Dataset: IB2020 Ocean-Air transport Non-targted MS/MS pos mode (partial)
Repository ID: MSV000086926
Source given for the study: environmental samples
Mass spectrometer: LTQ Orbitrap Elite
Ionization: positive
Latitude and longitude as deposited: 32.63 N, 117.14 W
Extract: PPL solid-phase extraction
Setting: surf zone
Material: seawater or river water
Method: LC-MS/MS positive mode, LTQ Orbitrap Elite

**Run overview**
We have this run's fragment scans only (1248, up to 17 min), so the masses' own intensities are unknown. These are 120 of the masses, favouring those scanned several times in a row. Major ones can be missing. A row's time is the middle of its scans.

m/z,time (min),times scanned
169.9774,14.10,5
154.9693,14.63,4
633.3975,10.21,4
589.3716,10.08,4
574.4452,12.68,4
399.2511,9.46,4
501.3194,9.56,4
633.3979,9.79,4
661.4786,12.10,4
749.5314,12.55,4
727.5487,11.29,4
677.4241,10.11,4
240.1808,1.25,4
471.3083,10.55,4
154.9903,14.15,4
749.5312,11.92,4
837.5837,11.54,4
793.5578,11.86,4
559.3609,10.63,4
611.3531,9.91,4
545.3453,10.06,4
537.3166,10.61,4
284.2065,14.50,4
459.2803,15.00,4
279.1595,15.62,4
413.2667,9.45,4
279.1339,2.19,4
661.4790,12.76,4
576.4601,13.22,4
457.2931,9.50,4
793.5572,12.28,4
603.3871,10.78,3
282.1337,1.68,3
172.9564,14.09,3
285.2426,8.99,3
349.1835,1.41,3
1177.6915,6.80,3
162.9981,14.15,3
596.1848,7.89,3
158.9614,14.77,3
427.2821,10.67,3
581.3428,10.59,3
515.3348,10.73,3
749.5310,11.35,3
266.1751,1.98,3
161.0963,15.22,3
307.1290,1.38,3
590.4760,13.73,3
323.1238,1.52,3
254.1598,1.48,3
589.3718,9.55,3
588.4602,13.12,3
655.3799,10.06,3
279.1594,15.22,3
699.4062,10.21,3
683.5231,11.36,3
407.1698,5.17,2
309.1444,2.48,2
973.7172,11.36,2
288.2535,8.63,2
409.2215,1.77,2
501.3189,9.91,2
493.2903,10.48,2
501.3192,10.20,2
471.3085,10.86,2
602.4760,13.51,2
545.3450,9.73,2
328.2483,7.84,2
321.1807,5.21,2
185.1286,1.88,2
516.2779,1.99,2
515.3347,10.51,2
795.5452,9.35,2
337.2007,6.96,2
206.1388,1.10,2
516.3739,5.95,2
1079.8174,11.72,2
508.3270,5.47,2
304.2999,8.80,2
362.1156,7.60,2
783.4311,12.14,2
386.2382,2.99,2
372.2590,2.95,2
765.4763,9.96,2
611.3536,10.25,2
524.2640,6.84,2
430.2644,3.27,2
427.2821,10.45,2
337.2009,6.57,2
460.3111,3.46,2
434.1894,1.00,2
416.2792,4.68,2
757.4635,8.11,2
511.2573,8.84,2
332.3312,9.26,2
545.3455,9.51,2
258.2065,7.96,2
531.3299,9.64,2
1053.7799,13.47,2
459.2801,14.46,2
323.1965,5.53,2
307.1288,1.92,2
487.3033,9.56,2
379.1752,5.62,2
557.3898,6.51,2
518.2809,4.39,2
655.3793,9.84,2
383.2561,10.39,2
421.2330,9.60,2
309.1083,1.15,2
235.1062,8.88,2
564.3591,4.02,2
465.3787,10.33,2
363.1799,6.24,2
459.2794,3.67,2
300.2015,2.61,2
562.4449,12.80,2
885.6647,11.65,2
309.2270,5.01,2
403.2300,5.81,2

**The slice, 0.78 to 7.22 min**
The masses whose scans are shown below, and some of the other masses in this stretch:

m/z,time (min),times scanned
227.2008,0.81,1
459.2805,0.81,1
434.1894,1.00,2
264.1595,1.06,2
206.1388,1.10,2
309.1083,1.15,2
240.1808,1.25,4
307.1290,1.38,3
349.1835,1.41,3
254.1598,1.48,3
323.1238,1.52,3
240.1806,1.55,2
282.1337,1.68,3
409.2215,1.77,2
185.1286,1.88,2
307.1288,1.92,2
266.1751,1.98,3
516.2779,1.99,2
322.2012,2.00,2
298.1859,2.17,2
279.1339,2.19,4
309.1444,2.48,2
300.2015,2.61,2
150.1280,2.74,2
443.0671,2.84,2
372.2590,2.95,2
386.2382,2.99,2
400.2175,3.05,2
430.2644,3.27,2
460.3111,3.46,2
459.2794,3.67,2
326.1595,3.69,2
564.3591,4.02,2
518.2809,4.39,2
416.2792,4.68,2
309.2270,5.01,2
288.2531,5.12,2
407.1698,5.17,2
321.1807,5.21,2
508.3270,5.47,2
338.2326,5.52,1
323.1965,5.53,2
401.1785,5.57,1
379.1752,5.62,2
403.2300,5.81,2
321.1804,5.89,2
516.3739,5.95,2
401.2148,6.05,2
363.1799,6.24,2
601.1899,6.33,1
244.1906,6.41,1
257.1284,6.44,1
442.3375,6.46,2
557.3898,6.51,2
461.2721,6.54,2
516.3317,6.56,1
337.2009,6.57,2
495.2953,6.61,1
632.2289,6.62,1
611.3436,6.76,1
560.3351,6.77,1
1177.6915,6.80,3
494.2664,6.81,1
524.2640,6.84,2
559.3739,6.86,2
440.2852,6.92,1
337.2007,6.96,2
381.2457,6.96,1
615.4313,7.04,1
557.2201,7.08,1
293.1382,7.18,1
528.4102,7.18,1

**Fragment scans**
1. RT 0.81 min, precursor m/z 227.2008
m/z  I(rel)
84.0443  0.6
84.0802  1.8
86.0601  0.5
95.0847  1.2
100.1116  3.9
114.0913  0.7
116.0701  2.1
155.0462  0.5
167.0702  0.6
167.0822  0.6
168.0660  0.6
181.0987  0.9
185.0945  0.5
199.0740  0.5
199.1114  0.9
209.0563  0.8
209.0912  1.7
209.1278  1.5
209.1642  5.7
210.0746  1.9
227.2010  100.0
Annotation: Low-mass fragments fit 95.0847 C7H11+. Formula: undetermined. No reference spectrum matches.

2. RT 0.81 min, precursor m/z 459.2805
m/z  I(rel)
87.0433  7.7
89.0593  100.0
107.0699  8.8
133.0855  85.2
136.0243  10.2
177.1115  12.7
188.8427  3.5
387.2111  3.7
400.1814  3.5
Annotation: Likely decaethylene glycol, OCCOCCOCCOCCOCCOCCOCCOCCOCCOCCO or a close isomer (C20H42O11, [M+H]+). Estimated probability 0.86.
Candidates for C20H42O11 [M+H]+, with the chance of each: decaethylene glycol, OCCOCCOCCOCCOCCOCCOCCOCCOCCOCCO: 0.45; other: 0.55
Peak assignments: 87.0433: C4H7O2+; 89.0593: C4H9O2+; 107.0699: C4H11O3+; 133.0855: C6H13O3+; 177.1115: C8H17O4+

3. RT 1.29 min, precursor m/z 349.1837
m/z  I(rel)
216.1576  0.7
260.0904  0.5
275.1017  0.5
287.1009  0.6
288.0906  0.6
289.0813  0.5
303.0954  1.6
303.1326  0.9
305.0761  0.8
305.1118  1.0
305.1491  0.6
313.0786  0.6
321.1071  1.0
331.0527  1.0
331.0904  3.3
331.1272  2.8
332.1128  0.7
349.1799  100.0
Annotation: Ion formula C14H30NaO8+; adduct and structure open. This ion alone may not settle the call.

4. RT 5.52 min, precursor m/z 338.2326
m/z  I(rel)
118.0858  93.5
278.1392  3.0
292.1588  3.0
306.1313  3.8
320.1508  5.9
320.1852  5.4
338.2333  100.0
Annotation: Low-mass fragments fit 118.0858 C5H12NO2+. Formula candidates: C19H32NO4+ 0.83. The first would be C19H31NO4 as [M+H]+. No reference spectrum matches.

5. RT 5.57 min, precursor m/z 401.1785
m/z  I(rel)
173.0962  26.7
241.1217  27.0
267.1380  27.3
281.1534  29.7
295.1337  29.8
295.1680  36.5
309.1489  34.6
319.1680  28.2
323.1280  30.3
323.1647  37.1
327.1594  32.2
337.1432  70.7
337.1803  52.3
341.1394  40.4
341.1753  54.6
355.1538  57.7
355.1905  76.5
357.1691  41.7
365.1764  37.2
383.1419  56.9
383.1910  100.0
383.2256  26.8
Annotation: Formula: undetermined. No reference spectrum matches.

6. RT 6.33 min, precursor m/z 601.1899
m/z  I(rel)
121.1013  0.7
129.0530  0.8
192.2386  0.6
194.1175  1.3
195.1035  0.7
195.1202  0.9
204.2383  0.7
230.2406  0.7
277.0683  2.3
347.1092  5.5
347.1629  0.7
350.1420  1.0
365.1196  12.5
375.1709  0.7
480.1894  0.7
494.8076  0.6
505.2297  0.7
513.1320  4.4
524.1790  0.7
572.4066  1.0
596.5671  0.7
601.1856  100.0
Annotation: Best ion formula, uncertain: C28H34NaO13+. A better scan would help confirm this. Estimated probability 0.81.
Peak assignments: 121.1013: C9H13+; 347.1092: C16H20NaO7+; 347.1629: C23H23O3+; 365.1196: C16H22NaO8+; 601.1856: C28H34NaO13+ precursor

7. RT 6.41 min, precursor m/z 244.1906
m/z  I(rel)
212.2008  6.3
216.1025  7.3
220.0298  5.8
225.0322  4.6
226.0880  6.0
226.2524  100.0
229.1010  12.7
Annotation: Best ion formula, uncertain: C13H26NO3+. A better scan would help confirm this.

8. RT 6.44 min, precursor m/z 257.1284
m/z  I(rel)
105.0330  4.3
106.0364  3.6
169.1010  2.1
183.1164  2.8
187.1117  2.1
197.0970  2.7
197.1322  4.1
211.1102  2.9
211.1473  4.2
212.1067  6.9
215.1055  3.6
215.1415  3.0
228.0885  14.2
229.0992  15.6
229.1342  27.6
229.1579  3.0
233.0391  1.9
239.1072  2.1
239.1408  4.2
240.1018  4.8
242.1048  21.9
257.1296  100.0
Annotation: Ion formula C15H17N2O2+; adduct and structure open.

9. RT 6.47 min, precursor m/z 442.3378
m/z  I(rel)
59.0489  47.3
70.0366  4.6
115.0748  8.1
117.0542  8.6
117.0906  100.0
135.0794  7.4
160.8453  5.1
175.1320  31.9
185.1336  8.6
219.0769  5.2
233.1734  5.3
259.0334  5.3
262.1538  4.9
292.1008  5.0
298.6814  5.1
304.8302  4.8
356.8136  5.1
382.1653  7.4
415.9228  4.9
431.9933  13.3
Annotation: [M+NH4]+ of C21H44O8, probably PPG (7), CC(O)COC(C)COC(C)COC(C)COC(C)COC(C)COC(C)CO. Estimated probability 0.87.
Candidates for C21H44O8 [M+NH4]+, with the chance of each: PPG (7), CC(O)COC(C)COC(C)COC(C)COC(C)COC(C)COC(C)CO: 0.87; other: 0.13
Peak assignments: 59.0489: C3H7O+; 115.0748: C6H11O2+; 117.0542: C5H9O3+; 117.0906: C6H13O2+; 135.0794: C9H11O+; 175.1320: C9H19O3+; 233.1734: C12H25O4+

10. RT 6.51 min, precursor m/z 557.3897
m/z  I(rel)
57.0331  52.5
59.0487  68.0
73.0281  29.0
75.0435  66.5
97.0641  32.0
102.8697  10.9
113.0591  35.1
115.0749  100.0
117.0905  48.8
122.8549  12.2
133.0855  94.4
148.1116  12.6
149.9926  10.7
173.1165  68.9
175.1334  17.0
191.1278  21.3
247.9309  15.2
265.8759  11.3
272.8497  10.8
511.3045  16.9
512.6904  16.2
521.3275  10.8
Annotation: Ion C27H57O11+, likely [M+H]+ of C27H56O11; structure open. Estimated probability 0.88.
Peak assignments: 57.0331: C3H5O+; 59.0487: C3H7O+; 73.0281: C3H5O2+; 75.0435: C3H7O2+; 97.0641: C6H9O+; 113.0591: C6H9O2+; 115.0749: C6H11O2+; 117.0905: C6H13O2+; 133.0855: C6H13O3+; 173.1165: C9H17O3+; 191.1278: C9H19O4+

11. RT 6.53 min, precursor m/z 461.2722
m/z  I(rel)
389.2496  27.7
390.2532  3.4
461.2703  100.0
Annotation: [M+Na]+ of C21H42O9; a weak lead is CCCCCCOCCOCCOCCOCCOCCOCCOCCC(=O)O or something close to it. Estimated probability 0.51.
Candidates for C21H42O9 [M+Na]+, with the chance of each: CCCCCCOCCOCCOCCOCCOCCOCCOCCC(=O)O: 0.38; CC(O)COC(C)COC(C)COC(C)COC(C)COC(C)COCCC(=O)O: 0.17; CC(O)COC(C)COC(C)COC(C)COC(C)COC(C)COC(C)C(=O)O (in silico): 0.03; other: 0.42
Peak assignments: 389.2496: C18H38NaO7+ (loss of C3H4O2); 461.2703: C21H42NaO9+ precursor

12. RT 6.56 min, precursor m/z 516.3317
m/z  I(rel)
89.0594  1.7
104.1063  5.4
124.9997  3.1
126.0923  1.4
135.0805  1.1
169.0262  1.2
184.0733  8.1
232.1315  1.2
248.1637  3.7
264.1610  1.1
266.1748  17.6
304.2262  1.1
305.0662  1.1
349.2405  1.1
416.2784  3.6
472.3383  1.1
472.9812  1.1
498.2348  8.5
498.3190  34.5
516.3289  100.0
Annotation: Best ion formula, uncertain: C30H46NO6+. Estimated probability 0.57.
Peak assignments: 104.1063: C5H14NO+; 248.1637: C15H22NO2+; 266.1748: C15H24NO3+; 416.2784: C25H38NO4+; 498.3190: C30H44NO5+ (loss of H2O); 516.3289: C30H46NO6+ precursor

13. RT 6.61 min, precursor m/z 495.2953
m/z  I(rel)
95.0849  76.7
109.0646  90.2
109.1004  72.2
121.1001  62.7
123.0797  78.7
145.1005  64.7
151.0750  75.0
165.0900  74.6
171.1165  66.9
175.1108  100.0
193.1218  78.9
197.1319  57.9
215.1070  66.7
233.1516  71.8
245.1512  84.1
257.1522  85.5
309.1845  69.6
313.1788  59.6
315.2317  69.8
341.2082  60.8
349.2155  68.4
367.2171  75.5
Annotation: Best ion formula, uncertain: C27H43O8+. Estimated probability 0.61.
Peak assignments: 95.0849: C7H11+; 109.0646: C7H9O+; 109.1004: C8H13+; 121.1001: C9H13+; 123.0797: C8H11O+; 145.1005: C11H13+; 151.0750: C9H11O2+; 165.0900: C10H13O2+; 171.1165: C13H15+; 175.1108: C12H15O+; 193.1218: C12H17O2+; 197.1319: C15H17+; 257.1522: C17H21O2+; 315.2317: C21H31O2+; 349.2155: C24H29O2+

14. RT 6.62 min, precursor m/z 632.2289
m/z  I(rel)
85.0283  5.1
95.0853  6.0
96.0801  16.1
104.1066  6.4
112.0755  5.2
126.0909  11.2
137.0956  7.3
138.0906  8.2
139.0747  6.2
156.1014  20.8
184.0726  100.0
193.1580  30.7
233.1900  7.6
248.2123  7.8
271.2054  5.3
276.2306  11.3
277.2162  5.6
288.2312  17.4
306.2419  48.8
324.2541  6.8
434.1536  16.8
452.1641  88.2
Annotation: Losses from the precursor: C6H12O6 to 452.1641. Low-mass fragments fit 156.1014 C8H14NO2+, 138.0906 C8H12NO+, 137.0956 C9H13O+, 126.0909 C7H12NO+, 112.0755 C6H10NO+, 104.1066 C5H14NO+, 96.0801 C6H10N+, 95.0853 C7H11+, 85.0283 C4H5O2+. Formula: undetermined. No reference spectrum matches.

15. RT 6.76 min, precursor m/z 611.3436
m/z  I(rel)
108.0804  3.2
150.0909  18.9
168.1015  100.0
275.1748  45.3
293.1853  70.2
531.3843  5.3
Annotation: Ion C33H47N4O7+, likely [M+H]+ of C33H46N4O7; structure open. A better scan would help confirm this. Estimated probability 0.80.
Peak assignments: 150.0909: C9H12NO+; 168.1015: C9H14NO2+; 275.1748: C16H23N2O2+; 293.1853: C16H25N2O3+

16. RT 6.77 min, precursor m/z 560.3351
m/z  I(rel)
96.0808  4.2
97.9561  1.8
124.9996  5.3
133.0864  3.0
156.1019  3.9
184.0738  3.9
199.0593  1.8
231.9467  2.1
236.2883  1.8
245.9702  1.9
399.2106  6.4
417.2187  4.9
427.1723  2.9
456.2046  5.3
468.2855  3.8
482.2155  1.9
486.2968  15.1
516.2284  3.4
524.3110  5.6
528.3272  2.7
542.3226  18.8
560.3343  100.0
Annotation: Losses from the precursor: H2O to 542.3226, 2 H2O to 524.3110. Low-mass fragments fit 156.1019 C8H14NO2+, 96.0808 C6H10N+. Formula: undetermined. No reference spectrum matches.

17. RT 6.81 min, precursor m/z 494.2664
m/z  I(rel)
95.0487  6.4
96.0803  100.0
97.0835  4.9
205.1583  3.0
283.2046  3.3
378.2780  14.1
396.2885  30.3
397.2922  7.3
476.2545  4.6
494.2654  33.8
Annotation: Losses from the precursor: H3PO4 to 396.2885. Formula candidates: C26H41NO6P+ 0.88. The first would be C26H40NO6P as [M+H]+. Assuming C26H41NO6P+: fragments: 476.2545 C26H39NO5P+, 396.2885 C26H38NO2+, 96.0803 C6H10N+, 95.0487 C6H7O+. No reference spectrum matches.

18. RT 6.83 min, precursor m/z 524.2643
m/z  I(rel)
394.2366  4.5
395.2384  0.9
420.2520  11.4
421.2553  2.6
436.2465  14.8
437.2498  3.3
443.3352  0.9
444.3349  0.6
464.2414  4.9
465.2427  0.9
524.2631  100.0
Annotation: Best ion formula, uncertain: C30H38NO7+. Estimated probability 0.69.
Peak assignments: 394.2366: C25H32NO3+; 420.2520: C27H34NO3+; 436.2465: C27H34NO4+ (loss of C3H4O3); 464.2414: C28H34NO5+ (loss of C2H4O2); 524.2631: C30H38NO7+ precursor

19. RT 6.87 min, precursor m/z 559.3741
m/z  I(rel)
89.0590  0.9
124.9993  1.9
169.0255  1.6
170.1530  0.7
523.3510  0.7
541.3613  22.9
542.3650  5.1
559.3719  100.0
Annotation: Best ion formula, uncertain: C32H51N2O6+. Estimated probability 0.57.
Candidates for C32H50N2O6 [M+H]+, with the chance of each: CC1CC(C)CC(C)C(O)C(C#N)=CC=CCC(C2CCCC2C(=O)N2CCOCC2)OC(=O)CC(O)C(C)C1: 0.12; CC1(C)CC(C(CC(=O)O)NC(=O)CON=C2C=C3CCC4C(CCC5(C)C4CCC5(C)O)C3(C)CC2)CCO1: 0.04; other: 0.84
Peak assignments: 541.3613: C32H49N2O5+ (loss of H2O); 559.3719: C32H51N2O6+ precursor

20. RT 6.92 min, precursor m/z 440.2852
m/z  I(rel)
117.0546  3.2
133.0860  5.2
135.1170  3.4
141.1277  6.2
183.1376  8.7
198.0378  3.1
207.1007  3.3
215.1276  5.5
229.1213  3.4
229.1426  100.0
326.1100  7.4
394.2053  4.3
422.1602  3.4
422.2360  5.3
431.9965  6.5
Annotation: Ion C20H42NO9+, likely [M+NH4]+ of C20H38O9; structure open. Estimated probability 0.90.
Candidates for C20H38O9 [M+NH4]+, with the chance of each: O=C(O)CCCCCCCCC(=O)OCCOCCOCCOCCOCCO: 0.48; other: 0.52
Peak assignments: 133.0860: C6H13O3+; 141.1277: C9H17O+; 183.1376: C11H19O2+; 215.1276: C11H19O4+; 229.1426: C12H21O4+

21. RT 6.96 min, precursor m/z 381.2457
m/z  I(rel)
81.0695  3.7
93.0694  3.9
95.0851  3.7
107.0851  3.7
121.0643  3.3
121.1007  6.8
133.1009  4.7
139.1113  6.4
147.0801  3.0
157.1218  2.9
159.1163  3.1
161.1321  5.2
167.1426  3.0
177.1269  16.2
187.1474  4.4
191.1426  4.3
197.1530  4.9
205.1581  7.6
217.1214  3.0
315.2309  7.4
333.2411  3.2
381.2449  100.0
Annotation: Losses from the precursor: CH4S to 333.2411. Formula candidates: C22H37O3S+ 0.75. Assuming C22H37O3S+: assigned product ions: 333.2411 C21H33O3+, 315.2309 C21H31O2+, 217.1214 C14H17O2+, 205.1581 C14H21O+, 197.1530 C12H21O2+, 191.1426 C13H19O+, 187.1474 C14H19+, 177.1269 C12H17O+, 167.1426 C11H19O+, 161.1321 C12H17+, 159.1163 C12H15+, 157.1218 C9H17O2+, 147.0801 C10H11O+, 139.1113 C9H15O+, 133.1009 C10H13+, 121.1007 C9H13+, 121.0643 C8H9O+, 107.0851 C8H11+, 95.0851 C7H11+, 93.0694 C7H9+, 81.0695 C6H9+. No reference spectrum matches.

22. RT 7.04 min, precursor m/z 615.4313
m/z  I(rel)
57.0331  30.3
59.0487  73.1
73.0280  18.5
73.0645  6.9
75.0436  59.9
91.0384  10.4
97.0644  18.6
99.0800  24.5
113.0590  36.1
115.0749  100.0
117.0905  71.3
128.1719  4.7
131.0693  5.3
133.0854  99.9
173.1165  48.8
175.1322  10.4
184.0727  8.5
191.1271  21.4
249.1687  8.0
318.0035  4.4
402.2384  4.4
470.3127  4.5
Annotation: Ion C30H63O12+, likely [M+H]+ of C30H62O12; structure open. Estimated probability 0.89.
Candidates for C30H62O12 [M+H]+, with the chance of each: CC(O)COC(C)COC(C)COCC(COCC(C)OCC(C)OCC(C)O)OCC(C)OCC(C)OCC(C)O: 0.07; CC(CO)OCC(C)OCC(C)OCC(C)OCC(C)OCC(C)OCC(C)OCC(C)OCC(C)OCC(O)CO (in silico): 0.05; COCCOCC(O)COC(C)COC(C)COC(C)COC(C)COC(C)COC(C)COC(C)COC(C)CO: 0.04; CC(O)COC(C)COC(C)COC(COCC(C)OCC(C)OC(C)CO)COCC(C)OCC(C)OC(C)CO: 0.03; other: 0.81
Peak assignments: 57.0331: C3H5O+; 59.0487: C3H7O+; 73.0280: C3H5O2+; 73.0645: C4H9O+; 75.0436: C3H7O2+; 91.0384: C3H7O3+; 97.0644: C6H9O+; 99.0800: C6H11O+; 113.0590: C6H9O2+; 115.0749: C6H11O2+; 117.0905: C6H13O2+; 131.0693: C6H11O3+; 133.0854: C6H13O3+; 173.1165: C9H17O3+; 175.1322: C9H19O3+; 191.1271: C9H19O4+; 249.1687: C12H25O5+

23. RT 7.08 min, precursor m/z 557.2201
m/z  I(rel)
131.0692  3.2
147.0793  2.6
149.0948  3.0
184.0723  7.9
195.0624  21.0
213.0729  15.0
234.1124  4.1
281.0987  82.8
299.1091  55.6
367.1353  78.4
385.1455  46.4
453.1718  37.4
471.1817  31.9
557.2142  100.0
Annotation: Formula candidates: C24H38NaO13+ 0.35. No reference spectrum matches.

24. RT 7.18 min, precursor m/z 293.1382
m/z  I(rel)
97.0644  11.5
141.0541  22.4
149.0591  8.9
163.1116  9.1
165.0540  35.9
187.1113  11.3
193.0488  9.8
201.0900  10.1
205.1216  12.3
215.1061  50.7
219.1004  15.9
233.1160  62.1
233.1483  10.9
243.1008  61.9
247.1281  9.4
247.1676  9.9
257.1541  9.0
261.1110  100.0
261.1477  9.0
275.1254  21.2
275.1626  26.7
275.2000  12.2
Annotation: Losses from the precursor: H2O to 275.1254, CH4O to 261.1110, C2H4O2 to 233.1160. Formula candidates: C16H21O5+ 0.89. The first would be C16H20O5 as [M+H]+. Assuming C16H21O5+: fragments: 261.1110 C15H17O4+, 243.1008 C15H15O3+, 233.1160 C14H17O3+, 219.1004 C13H15O3+, 215.1061 C14H15O2+, 205.1216 C13H17O2+, 201.0900 C13H13O2+, 193.0488 C10H9O4+, 187.1113 C13H15O+, 165.0540 C9H9O3+, 163.1116 C11H15O+, 149.0591 C9H9O2+, 141.0541 C7H9O3+, 97.0644 C6H9O+. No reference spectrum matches. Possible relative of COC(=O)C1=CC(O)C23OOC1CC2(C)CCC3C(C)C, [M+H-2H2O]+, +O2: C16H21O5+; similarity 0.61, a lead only.

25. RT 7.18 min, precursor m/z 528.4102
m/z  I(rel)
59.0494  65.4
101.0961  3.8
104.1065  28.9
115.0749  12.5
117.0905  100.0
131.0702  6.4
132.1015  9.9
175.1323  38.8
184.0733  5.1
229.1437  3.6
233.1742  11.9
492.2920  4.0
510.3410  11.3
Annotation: Best ion formula, uncertain: C26H58NO9+. Estimated probability 0.51.
Peak assignments: 59.0494: C3H7O+; 115.0749: C6H11O2+; 117.0905: C6H13O2+; 131.0702: C6H11O3+; 175.1323: C9H19O3+; 233.1742: C12H25O4+

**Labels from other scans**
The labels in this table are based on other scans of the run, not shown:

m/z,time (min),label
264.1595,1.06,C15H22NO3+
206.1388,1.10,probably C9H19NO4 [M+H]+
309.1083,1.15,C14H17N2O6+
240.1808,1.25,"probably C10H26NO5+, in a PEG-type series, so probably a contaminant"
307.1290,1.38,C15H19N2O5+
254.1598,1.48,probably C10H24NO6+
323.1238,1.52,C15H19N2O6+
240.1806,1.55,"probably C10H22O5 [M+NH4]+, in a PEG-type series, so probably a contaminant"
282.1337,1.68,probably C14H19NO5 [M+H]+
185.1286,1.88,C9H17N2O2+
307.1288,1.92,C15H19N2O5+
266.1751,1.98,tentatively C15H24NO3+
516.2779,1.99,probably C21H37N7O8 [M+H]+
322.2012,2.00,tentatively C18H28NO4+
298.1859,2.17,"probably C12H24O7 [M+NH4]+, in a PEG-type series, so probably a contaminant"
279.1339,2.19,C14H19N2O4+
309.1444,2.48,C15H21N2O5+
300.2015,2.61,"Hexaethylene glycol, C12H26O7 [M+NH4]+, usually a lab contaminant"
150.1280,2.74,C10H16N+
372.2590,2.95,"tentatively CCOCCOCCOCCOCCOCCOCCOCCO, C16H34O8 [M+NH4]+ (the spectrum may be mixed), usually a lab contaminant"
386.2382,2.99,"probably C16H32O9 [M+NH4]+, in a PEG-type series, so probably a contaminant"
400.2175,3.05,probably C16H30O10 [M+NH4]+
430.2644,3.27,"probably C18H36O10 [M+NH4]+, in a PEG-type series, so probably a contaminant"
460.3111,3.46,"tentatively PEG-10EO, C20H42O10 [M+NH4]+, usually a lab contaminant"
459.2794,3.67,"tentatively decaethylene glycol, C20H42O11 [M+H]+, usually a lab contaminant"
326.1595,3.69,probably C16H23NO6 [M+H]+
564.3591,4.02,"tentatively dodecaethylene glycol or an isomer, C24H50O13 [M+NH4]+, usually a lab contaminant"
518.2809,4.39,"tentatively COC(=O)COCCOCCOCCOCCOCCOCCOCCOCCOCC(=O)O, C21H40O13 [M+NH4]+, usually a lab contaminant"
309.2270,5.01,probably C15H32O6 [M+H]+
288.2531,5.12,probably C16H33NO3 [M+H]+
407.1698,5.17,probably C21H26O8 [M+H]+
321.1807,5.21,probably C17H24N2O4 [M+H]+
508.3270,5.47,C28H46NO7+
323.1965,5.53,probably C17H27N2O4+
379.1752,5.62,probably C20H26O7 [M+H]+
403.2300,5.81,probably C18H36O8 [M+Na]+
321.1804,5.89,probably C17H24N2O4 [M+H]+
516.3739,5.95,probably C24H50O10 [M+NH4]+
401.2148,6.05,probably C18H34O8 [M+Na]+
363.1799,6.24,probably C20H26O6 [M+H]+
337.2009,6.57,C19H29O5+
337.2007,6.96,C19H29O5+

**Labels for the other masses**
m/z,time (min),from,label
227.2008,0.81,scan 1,unknown
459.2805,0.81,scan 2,"likely decaethylene glycol or an isomer, C20H42O11 [M+H]+, usually a lab contaminant"
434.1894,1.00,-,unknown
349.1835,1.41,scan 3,probably C14H30NaO8+
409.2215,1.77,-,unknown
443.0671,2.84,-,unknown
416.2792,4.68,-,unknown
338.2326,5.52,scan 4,unknown
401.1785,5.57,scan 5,unknown
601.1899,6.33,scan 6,tentatively C28H34NaO13+
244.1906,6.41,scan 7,tentatively C13H26NO3+
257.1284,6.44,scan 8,probably C15H17N2O2+
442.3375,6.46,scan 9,"likely PPG (7), C21H44O8 [M+NH4]+, usually a lab contaminant"
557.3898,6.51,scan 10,probably C27H56O11 [M+H]+
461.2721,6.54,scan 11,"tentatively CCCCCCOCCOCCOCCOCCOCCOCCOCCC(=O)O or an isomer, C21H42O9 [M+Na]+, usually a lab contaminant"
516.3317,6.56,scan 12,tentatively C30H46NO6+
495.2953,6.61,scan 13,tentatively C27H43O8+
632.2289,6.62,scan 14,unknown
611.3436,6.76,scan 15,probably C33H46N4O7 [M+H]+
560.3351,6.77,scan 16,unknown
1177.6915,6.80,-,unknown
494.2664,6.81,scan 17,unknown
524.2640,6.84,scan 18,tentatively C30H38NO7+
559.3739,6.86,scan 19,tentatively C32H51N2O6+
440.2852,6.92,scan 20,probably C20H38O9 [M+NH4]+
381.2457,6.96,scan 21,unknown
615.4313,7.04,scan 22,probably C30H62O12 [M+H]+
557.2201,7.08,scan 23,unknown
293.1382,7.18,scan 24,unknown
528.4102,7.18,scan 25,tentatively C26H58NO9+